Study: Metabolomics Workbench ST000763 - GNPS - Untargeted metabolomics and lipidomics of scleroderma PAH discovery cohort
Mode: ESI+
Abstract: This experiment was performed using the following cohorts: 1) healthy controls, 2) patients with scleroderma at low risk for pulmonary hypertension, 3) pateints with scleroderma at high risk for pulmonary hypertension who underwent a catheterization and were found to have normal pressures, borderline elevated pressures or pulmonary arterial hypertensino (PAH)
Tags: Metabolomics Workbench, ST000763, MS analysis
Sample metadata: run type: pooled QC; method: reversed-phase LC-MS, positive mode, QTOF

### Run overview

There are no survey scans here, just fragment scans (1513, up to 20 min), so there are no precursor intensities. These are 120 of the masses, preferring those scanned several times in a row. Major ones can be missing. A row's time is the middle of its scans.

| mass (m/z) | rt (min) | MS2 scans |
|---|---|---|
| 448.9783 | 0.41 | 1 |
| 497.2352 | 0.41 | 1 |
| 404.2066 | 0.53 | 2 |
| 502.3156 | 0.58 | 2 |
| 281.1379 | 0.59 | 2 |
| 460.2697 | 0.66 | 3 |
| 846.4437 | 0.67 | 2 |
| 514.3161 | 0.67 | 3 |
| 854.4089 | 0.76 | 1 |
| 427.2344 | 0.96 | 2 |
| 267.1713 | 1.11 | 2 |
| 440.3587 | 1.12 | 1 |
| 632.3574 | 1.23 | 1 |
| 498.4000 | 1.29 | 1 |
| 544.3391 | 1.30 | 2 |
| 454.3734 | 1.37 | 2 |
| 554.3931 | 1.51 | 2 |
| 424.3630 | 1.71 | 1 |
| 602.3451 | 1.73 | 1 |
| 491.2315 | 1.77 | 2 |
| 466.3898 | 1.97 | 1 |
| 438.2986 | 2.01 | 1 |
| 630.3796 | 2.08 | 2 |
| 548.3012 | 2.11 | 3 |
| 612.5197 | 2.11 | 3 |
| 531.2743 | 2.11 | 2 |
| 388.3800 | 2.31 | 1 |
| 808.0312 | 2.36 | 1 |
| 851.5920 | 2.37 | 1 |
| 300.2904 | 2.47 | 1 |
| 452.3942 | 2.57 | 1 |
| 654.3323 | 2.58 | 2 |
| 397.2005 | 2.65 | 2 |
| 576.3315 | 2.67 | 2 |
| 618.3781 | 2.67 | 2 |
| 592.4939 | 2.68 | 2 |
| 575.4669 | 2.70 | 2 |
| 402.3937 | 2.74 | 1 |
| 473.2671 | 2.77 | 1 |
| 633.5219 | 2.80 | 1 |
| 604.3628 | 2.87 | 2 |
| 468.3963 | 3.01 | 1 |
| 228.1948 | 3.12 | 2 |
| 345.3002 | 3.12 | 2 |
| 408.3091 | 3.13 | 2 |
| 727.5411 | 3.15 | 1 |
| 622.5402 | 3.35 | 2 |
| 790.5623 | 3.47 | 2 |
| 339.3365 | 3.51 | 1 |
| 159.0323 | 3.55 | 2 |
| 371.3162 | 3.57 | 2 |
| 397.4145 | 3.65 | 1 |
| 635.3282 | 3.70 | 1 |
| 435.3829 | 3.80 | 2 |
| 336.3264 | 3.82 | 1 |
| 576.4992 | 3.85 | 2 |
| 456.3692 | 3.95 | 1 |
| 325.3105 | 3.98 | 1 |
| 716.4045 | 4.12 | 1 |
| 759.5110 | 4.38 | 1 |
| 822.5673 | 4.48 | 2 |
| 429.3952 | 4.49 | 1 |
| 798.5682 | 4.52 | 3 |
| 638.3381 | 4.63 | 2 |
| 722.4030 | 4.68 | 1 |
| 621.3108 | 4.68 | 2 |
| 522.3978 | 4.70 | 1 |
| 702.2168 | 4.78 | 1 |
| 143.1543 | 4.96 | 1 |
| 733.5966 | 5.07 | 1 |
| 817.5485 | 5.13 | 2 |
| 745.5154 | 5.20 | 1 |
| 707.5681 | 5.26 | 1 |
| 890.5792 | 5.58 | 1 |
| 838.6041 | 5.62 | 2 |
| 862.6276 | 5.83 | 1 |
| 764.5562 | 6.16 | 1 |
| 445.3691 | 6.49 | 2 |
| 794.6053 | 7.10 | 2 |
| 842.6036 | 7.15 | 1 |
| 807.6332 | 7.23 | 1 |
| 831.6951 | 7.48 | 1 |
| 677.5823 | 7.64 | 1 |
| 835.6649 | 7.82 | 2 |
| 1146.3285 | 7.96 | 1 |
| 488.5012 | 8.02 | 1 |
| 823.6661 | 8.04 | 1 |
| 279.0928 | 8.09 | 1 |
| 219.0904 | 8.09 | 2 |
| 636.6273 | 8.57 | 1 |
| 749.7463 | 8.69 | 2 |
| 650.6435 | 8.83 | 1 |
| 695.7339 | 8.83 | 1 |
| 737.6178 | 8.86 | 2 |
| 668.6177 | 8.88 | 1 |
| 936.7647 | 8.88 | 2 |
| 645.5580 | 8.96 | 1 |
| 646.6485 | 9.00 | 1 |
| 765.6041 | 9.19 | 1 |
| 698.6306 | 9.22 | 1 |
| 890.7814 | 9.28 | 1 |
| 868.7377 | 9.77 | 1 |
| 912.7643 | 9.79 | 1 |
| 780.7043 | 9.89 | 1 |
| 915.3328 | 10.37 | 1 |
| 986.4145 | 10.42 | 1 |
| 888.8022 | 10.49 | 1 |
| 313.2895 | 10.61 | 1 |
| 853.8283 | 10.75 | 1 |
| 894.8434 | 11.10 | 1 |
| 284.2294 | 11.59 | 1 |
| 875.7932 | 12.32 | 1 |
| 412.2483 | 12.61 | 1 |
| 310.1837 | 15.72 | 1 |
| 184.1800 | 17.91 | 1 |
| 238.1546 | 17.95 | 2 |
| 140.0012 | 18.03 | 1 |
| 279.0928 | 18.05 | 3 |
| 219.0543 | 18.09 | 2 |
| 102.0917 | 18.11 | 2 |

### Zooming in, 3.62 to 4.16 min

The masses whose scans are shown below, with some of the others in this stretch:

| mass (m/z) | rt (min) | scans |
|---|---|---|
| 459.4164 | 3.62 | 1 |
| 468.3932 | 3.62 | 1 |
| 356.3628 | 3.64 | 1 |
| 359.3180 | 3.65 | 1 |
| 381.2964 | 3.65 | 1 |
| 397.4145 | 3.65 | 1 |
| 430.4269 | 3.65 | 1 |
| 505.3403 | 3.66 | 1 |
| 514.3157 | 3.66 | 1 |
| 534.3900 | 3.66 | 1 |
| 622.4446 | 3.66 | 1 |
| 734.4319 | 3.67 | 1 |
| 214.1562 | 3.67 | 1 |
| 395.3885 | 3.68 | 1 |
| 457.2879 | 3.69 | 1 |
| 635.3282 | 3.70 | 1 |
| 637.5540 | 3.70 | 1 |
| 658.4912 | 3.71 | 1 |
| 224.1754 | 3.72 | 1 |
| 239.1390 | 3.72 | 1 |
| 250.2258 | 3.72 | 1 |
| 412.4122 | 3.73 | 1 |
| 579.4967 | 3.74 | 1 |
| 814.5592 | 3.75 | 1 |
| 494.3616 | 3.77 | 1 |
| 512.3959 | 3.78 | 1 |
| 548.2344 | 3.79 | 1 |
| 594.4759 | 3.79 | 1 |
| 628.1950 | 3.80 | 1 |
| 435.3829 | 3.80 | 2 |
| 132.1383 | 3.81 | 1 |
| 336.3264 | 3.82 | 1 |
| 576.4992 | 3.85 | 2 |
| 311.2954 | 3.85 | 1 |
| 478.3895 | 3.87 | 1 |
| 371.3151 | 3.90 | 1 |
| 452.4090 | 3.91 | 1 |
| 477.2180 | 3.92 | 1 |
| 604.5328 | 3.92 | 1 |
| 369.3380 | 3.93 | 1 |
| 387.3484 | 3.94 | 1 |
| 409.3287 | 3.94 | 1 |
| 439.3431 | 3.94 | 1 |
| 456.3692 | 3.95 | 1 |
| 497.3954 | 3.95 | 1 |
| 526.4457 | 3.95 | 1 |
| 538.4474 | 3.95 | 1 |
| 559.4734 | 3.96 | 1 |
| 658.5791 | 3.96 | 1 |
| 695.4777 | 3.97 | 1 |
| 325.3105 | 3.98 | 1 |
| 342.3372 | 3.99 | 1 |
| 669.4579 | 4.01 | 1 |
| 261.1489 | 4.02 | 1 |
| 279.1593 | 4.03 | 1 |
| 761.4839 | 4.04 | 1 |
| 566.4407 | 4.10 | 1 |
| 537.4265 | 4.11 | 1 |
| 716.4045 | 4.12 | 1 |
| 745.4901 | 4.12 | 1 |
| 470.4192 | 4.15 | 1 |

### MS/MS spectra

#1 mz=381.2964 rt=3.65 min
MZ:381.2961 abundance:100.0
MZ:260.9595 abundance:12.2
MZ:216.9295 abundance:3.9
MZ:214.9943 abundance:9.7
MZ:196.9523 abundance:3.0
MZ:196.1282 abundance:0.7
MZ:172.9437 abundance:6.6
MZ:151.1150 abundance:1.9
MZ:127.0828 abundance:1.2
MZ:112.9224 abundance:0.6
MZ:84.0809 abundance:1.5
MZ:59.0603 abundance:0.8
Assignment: Fragments with one fitting formula: 84.0809 C5H10N+, 59.0603 C2H7N2+. No confident formula. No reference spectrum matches.

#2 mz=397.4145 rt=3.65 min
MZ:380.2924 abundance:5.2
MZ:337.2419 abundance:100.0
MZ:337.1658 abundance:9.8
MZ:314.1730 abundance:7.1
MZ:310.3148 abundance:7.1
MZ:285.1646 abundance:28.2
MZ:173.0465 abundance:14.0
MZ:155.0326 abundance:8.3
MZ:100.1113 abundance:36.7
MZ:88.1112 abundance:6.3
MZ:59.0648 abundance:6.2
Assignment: Composition C25H53N2O+; not identified further. A better scan would help confirm this.

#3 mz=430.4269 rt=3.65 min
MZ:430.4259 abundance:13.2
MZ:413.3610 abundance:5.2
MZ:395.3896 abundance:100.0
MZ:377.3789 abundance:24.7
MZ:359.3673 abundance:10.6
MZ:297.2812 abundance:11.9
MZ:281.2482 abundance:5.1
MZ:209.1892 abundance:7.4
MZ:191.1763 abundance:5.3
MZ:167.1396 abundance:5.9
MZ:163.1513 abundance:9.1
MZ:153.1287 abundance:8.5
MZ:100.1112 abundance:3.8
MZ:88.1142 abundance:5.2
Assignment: Best ion formula, uncertain: C26H56NO3+. A better scan would help confirm this. Confidence 0.69.
Fragment ions:
  209.1892 = C14H25O+
  359.3673 = C26H47+
  377.3789 = C26H49O+
  395.3896 = C26H51O2+
  430.4259 = C26H56NO3+ (precursor)
Candidates for C26H52O3 [M+NH4]+, with the chance of each:
  18-hydroxyhexacosanoic acid, CCCCCCCCC(O)CCCCCCCCCCCCCCCCC(=O)O, p=0.04
  17-hydroxyhexacosanoic acid, CCCCCCCCCC(O)CCCCCCCCCCCCCCCC(=O)O, p=0.03
  16-hydroxyhexacosanoic acid, CCCCCCCCCCC(O)CCCCCCCCCCCCCCC(=O)O, p=0.03
  20-hydroxyhexacosanoic acid, CCCCCCC(O)CCCCCCCCCCCCCCCCCCC(=O)O, p=0.03
  9-hydroxyhexacosanoic acid, CCCCCCCCCCCCCCCCCC(O)CCCCCCCC(=O)O, p=0.03
  other, p=0.84

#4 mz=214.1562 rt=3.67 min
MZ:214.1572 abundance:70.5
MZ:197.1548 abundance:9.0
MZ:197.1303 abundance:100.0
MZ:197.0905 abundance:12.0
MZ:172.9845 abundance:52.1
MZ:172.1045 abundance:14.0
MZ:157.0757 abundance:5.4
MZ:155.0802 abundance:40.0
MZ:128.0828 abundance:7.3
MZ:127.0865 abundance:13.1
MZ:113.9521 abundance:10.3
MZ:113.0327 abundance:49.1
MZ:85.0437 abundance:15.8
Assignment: Precursor loses NH3 to 197.1303. No confident formula. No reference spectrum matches.

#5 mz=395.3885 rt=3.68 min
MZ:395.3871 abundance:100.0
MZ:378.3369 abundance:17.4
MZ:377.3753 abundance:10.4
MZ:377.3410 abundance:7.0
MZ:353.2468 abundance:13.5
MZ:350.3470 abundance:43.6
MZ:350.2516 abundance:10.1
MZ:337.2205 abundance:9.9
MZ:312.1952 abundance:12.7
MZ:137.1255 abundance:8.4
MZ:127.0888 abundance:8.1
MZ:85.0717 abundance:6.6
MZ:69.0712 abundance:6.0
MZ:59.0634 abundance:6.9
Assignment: Composition C26H51O2+; not identified further. A better scan would help confirm this.

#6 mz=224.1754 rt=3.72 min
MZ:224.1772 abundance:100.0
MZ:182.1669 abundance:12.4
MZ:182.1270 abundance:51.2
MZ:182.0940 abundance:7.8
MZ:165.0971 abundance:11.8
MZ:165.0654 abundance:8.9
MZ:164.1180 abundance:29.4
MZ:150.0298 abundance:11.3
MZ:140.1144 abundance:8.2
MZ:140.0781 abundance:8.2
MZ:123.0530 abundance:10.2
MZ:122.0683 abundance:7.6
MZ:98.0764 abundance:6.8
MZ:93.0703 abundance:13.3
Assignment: Fragments with one fitting formula: 164.1180 C9H14N3+, 93.0703 C7H9+. No confident formula. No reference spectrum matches.

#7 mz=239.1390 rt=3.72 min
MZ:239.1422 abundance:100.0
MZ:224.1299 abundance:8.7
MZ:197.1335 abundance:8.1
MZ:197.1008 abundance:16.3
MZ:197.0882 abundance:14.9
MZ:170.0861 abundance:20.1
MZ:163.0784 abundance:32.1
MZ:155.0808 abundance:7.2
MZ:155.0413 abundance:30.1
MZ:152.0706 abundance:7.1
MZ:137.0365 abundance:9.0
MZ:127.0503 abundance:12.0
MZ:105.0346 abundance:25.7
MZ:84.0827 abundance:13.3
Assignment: Best ion formula, uncertain: C12H19N2O3+. This ion alone may not settle the call.

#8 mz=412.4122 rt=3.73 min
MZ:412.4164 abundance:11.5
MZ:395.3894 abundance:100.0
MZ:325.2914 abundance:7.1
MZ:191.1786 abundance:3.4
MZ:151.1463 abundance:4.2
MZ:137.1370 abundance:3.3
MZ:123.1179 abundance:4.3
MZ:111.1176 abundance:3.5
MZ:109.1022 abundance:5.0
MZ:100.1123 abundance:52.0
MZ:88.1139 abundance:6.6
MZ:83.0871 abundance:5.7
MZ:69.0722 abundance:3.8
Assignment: Best ion formula, uncertain: C26H54NO2+. A better scan would help confirm this. Confidence 0.83.
Fragment ions:
  109.1022 = C8H13+
  123.1179 = C9H15+
  395.3894 = C26H51O2+
  412.4164 = C26H54NO2+ (precursor)

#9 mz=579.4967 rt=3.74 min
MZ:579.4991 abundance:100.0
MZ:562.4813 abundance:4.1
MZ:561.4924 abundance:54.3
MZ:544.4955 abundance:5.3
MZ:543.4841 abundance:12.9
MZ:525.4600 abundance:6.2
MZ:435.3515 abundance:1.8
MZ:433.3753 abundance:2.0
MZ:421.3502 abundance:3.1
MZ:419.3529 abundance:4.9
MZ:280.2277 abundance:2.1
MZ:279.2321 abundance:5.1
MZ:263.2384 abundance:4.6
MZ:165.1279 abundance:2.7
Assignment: Best ion formula, uncertain: C36H67O5+. A better scan would help confirm this.

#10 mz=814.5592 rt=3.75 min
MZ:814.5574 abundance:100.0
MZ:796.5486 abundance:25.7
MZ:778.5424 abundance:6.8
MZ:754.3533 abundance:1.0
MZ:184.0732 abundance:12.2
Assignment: Best ion formula, uncertain: C44H81NO10P+. Confidence 0.83.
Fragment ions:
  184.0732 = C5H15NO4P+
  778.5424 = C44H77NO8P+
  796.5486 = C44H79NO9P+
  814.5574 = C44H81NO10P+ (precursor)

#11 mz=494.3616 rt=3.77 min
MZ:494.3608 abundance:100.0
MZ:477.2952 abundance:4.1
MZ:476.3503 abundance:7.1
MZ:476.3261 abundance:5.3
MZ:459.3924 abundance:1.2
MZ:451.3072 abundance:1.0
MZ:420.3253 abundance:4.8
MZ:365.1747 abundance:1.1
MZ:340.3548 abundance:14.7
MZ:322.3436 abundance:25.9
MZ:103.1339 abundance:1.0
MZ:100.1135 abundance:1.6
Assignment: Composition C25H53NO6P+; not identified further. A better scan would help confirm this.

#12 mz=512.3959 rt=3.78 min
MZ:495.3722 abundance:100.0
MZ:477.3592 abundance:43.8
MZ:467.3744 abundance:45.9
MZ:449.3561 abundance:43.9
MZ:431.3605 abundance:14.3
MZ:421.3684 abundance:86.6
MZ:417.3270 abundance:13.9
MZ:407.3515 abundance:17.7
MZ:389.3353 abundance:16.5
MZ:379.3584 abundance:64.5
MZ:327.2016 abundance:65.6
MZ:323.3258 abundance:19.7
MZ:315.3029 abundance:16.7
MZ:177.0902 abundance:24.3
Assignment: C29H54NO6+; most likely C29H50O6 as [M+NH4]+. No structure assigned. Confidence 0.84.
Fragment ions:
  379.3584 = C25H47O2+
  407.3515 = C26H47O3+
  421.3684 = C27H49O3+
  467.3744 = C28H51O5+
  477.3592 = C29H49O5+

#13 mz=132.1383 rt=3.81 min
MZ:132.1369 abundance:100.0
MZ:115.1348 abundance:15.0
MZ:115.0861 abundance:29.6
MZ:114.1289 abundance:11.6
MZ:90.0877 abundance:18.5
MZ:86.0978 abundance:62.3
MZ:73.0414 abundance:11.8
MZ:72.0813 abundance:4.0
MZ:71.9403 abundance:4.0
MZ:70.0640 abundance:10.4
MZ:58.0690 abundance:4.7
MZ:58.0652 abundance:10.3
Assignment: Precursor loses H2O to 114.1289, C2H6O to 86.0978. Fragments with one fitting formula: 72.0813 C4H10N+, 58.0652 C3H8N+. No confident formula. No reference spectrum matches.

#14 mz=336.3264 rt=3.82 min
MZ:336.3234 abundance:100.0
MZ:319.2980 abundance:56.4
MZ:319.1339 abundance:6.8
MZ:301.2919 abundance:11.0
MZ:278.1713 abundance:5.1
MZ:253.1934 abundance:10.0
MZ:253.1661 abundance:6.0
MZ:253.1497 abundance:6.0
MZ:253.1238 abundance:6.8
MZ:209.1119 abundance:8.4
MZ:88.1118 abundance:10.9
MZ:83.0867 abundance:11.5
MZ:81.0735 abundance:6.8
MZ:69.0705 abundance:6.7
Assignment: Fragments with one fitting formula: 88.1118 C5H14N+, 69.0705 C5H9+. No confident formula. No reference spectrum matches.

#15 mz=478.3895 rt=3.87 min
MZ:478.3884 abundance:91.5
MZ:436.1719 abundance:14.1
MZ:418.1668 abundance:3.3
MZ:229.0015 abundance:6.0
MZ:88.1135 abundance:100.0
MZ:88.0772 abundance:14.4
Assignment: Best ion formula, uncertain: C29H52NO4+. A better scan would help confirm this.

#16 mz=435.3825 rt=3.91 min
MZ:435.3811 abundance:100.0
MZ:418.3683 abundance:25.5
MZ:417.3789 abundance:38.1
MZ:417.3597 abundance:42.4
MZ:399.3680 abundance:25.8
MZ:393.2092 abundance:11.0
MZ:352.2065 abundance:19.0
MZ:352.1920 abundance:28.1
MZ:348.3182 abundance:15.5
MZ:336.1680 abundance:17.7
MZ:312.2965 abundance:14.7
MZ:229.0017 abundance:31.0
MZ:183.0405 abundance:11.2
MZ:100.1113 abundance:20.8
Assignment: Best ion formula, uncertain: C28H51O3+. This ion alone may not settle the call.

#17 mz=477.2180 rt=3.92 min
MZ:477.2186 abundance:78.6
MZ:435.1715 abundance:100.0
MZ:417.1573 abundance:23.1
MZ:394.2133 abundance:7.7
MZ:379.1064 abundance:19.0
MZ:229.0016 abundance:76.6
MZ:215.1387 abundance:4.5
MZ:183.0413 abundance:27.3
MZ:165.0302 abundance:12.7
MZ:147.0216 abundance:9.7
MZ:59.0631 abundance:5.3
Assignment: Best ion formula, uncertain: C22H39O7P2+. Confidence 0.74.
Fragment ions:
  147.0216 = C5H8O3P+
  229.0016 = C5H11O6P2+
  379.1064 = C15H25O7P2+
  417.1573 = C19H31O6P2+
  435.1715 = C19H33O7P2+
  477.2186 = C22H39O7P2+ (precursor)

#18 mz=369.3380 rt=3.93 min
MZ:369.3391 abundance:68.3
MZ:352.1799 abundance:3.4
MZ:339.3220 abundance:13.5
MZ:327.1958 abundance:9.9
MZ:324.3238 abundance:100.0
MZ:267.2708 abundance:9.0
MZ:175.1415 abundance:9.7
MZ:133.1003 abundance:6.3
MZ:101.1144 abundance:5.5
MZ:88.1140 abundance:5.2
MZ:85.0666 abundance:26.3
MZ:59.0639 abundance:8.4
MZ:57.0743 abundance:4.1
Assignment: Best ion formula, uncertain: C23H45O3+. A better scan would help confirm this.

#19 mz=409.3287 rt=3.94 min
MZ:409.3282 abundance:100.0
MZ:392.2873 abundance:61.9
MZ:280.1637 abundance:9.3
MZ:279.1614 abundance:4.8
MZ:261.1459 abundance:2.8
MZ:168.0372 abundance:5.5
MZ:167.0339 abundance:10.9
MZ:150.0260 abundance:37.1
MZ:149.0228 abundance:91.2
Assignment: Composition C23H46NaO4+; not identified further. This ion alone may not settle the call.

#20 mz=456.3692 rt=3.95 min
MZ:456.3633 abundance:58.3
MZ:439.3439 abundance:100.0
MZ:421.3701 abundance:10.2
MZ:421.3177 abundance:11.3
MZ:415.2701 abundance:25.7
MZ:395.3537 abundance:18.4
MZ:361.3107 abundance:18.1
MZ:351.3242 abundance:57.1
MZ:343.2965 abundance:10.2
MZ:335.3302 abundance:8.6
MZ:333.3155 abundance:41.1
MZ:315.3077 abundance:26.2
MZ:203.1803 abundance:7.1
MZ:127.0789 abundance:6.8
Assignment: Precursor loses NH3 to 439.3439. Ranked ion formulas (unconfirmed): C25H51N3O2P+, score 0.09. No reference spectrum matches.

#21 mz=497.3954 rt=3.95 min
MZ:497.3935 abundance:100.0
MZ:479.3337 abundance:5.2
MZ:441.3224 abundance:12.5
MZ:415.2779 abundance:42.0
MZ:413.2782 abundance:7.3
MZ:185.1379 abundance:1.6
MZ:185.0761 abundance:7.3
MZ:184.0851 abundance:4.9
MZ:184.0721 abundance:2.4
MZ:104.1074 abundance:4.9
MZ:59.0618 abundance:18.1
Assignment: Best ion formula, uncertain: C28H53N2O5+. This ion alone may not settle the call.

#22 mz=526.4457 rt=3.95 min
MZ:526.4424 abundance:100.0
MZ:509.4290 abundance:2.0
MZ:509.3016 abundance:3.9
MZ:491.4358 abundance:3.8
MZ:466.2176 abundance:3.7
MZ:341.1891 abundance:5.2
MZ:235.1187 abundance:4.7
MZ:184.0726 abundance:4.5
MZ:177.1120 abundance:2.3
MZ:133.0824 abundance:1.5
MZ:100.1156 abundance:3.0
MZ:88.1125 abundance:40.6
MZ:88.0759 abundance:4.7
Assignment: Fragments with one fitting formula: 88.1125 C5H14N+, 88.0759 C4H10NO+. Ranked ion formulas (unconfirmed): C31H60NO5+, score 0.45. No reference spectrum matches.

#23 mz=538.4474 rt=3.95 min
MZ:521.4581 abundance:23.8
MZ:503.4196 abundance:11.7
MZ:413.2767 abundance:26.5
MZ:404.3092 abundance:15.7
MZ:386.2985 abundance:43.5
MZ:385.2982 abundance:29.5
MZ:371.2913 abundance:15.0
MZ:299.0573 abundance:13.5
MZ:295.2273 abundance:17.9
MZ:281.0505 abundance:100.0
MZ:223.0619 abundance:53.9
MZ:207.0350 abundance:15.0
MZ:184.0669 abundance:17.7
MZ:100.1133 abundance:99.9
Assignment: Likely siloxane background ion. A better scan would help confirm this. Confidence 0.93.

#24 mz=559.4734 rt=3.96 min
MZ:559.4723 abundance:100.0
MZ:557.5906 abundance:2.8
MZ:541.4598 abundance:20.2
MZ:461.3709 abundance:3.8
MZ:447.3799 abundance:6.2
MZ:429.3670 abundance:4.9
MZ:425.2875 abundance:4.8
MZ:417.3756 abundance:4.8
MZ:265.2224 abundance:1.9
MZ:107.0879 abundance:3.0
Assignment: Best ion formula, uncertain: C36H63O4+. This ion alone may not settle the call.

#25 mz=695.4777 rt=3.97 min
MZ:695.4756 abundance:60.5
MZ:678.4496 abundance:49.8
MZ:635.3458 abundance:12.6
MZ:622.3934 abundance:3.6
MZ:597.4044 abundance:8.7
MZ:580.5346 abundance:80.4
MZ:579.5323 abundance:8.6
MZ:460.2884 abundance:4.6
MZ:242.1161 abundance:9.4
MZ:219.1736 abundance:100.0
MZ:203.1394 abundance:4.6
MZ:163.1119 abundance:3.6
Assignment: Best ion formula, uncertain: C40H63N4O6+. Confidence 0.67.
Fragment ions:
  203.1394 = C9H19N2O3+
  219.1736 = C15H23O+
  678.4496 = C40H60N3O6+
  695.4756 = C40H63N4O6+ (precursor)

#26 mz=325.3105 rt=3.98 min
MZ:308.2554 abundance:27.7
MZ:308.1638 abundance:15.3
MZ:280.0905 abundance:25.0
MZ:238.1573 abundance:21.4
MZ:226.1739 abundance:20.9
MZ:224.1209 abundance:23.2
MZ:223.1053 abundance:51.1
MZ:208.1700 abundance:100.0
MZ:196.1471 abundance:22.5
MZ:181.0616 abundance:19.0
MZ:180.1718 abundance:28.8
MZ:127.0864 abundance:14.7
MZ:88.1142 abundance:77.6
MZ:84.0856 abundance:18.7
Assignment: No confident formula. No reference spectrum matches.

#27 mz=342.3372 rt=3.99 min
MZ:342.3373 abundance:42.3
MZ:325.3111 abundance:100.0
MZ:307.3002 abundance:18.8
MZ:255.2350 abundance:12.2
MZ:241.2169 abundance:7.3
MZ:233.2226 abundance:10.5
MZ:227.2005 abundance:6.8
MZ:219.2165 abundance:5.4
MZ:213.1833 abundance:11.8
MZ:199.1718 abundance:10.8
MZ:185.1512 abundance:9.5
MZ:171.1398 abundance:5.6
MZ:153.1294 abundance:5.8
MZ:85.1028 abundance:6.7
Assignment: Composition C21H44NO2+; not identified further. A better scan would help confirm this. Confidence 0.95.
Fragment ions:
  227.2005 = C14H27O2+
  241.2169 = C15H29O2+
  307.3002 = C21H39O+
  325.3111 = C21H41O2+
  342.3373 = C21H44NO2+ (precursor)

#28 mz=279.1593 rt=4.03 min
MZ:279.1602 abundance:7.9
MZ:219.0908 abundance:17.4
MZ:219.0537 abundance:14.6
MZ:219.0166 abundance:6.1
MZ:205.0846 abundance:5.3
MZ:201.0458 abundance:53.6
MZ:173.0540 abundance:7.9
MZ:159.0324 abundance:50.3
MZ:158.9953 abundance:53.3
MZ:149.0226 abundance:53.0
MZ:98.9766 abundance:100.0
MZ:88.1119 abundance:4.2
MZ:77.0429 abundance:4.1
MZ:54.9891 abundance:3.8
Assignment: Probably not a sample metabolite as such: calcium adduct ion, CaC10H27N2O4+. Confidence 0.73.

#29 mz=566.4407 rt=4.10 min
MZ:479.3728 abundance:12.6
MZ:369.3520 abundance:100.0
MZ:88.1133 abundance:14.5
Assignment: Tentatively cholesteryl galactoside, CC(C)CCCC(C)C1CCC2C3CC=C4CC(OC5OC(CO)C(O)C(O)C5O)CCC4(C)C3CCC12C or a related isomer (C33H56O6, [M+NH4]+). Confidence 0.65.
Fragment ions:
  369.3520 = C27H45+
  479.3728 = C29H51O5+

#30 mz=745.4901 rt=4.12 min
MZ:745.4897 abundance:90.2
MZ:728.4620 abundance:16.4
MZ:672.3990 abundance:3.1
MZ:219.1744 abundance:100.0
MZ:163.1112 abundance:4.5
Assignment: Tentatively CC(C)(C)c1cc(Cn2c(=O)n(Cc3cc(C(C)(C)C)c(O)c(C(C)(C)C)c3)c(=O)n(Cc3cc(C(C)(C)C)c(O)c(C(C)(C)C)c3)c2=O)ccc1O (C44H61N3O6, [M+NH4]+). Confidence 0.67. Class: Benzene and substituted derivatives.
Fragment ions:
  163.1112 = C11H15O+
  219.1744 = C15H23O+
  728.4620 = C44H62N3O6+
  745.4897 = C44H65N4O6+ (precursor)
Candidates for C44H61N3O6 [M+NH4]+, with the chance of each:
  CC(C)(C)c1cc(Cn2c(=O)n(Cc3cc(C(C)(C)C)c(O)c(C(C)(C)C)c3)c(=O)n(Cc3cc(C(C)(C)C)c(O)c(C(C)(C)C)c3)c2=O)ccc1O, p=0.67
  other, p=0.33

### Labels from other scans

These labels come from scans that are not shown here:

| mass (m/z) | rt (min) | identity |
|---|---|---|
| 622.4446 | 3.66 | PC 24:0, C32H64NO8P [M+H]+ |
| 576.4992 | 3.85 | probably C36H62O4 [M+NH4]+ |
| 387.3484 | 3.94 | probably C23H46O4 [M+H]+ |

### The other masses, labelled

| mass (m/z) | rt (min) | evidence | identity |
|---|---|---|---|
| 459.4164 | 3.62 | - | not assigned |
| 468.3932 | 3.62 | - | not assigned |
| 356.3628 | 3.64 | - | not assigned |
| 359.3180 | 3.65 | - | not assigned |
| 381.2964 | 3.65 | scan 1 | not assigned |
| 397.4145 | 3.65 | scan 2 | probably C25H53N2O+ |
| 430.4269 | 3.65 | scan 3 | tentatively C26H56NO3+ |
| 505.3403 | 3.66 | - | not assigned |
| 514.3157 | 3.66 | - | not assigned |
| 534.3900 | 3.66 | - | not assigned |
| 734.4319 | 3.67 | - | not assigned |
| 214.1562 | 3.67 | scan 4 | not assigned |
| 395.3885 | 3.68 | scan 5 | probably C26H51O2+ |
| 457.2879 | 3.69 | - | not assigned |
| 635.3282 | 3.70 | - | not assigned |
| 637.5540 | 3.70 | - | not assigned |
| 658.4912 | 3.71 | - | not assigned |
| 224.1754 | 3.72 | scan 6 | not assigned |
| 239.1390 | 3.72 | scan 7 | tentatively C12H19N2O3+ |
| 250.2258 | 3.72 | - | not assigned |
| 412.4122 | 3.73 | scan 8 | tentatively C26H54NO2+ |
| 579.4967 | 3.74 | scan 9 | tentatively C36H67O5+ |
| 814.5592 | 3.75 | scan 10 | tentatively C44H81NO10P+ |
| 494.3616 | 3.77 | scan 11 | probably C25H53NO6P+ |
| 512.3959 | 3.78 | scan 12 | probably C29H50O6 [M+NH4]+ |
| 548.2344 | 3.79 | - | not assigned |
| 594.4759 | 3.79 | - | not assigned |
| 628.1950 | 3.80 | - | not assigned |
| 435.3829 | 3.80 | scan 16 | tentatively C28H51O3+ |
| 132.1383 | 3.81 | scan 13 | not assigned |
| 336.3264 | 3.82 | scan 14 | not assigned |
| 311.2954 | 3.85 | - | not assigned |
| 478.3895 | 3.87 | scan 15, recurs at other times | tentatively C29H52NO4+ (perhaps background, or a peak's tail) |
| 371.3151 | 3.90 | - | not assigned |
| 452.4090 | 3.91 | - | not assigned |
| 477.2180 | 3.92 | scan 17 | tentatively C22H39O7P2+ |
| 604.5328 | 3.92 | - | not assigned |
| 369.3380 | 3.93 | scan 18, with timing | probably [M+H-H2O]+ of the molecule that gives 387.3484 (C23H46O4) |
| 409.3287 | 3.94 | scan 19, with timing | probably [M+Na]+ of the molecule that gives 387.3484 (C23H46O4) |
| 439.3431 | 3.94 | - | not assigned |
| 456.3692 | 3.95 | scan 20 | not assigned |
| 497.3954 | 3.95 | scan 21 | tentatively C28H53N2O5+ |
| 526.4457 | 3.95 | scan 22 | not assigned |
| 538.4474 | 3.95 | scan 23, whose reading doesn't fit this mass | not assigned |
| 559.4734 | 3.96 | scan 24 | tentatively C36H63O4+ |
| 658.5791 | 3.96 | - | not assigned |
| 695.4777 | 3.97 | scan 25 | tentatively C40H63N4O6+ |
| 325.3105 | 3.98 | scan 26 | not assigned |
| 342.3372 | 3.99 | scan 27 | probably C21H44NO2+ |
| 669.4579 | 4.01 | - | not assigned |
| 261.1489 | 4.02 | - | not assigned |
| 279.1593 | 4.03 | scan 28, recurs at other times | probably a calcium adduct ion (perhaps background, or a peak's tail) |
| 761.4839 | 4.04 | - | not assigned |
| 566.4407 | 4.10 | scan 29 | tentatively cholesteryl galactoside or an isomer, C33H56O6 [M+NH4]+ |
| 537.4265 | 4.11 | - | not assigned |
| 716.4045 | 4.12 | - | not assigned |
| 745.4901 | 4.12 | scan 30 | tentatively CC(C)(C)c1cc(Cn2c(=O)n(Cc3cc(C(C)(C)C)c(O)c(C(C)(C)C)c3)c(=O)n(Cc3cc(C(C)(C)C)c(O)c(C(C)(C)C)c3)c2=O)ccc1O, C44H61N3O6 [M+NH4]+, usually a lab contaminant |
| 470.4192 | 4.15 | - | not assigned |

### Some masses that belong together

- At 3.94 min, 3 masses probably come from one molecule, C23H46O4: 387.3484 [M+H]+, 409.3287 [M+Na]+ and 369.3380 [M+H-H2O]+.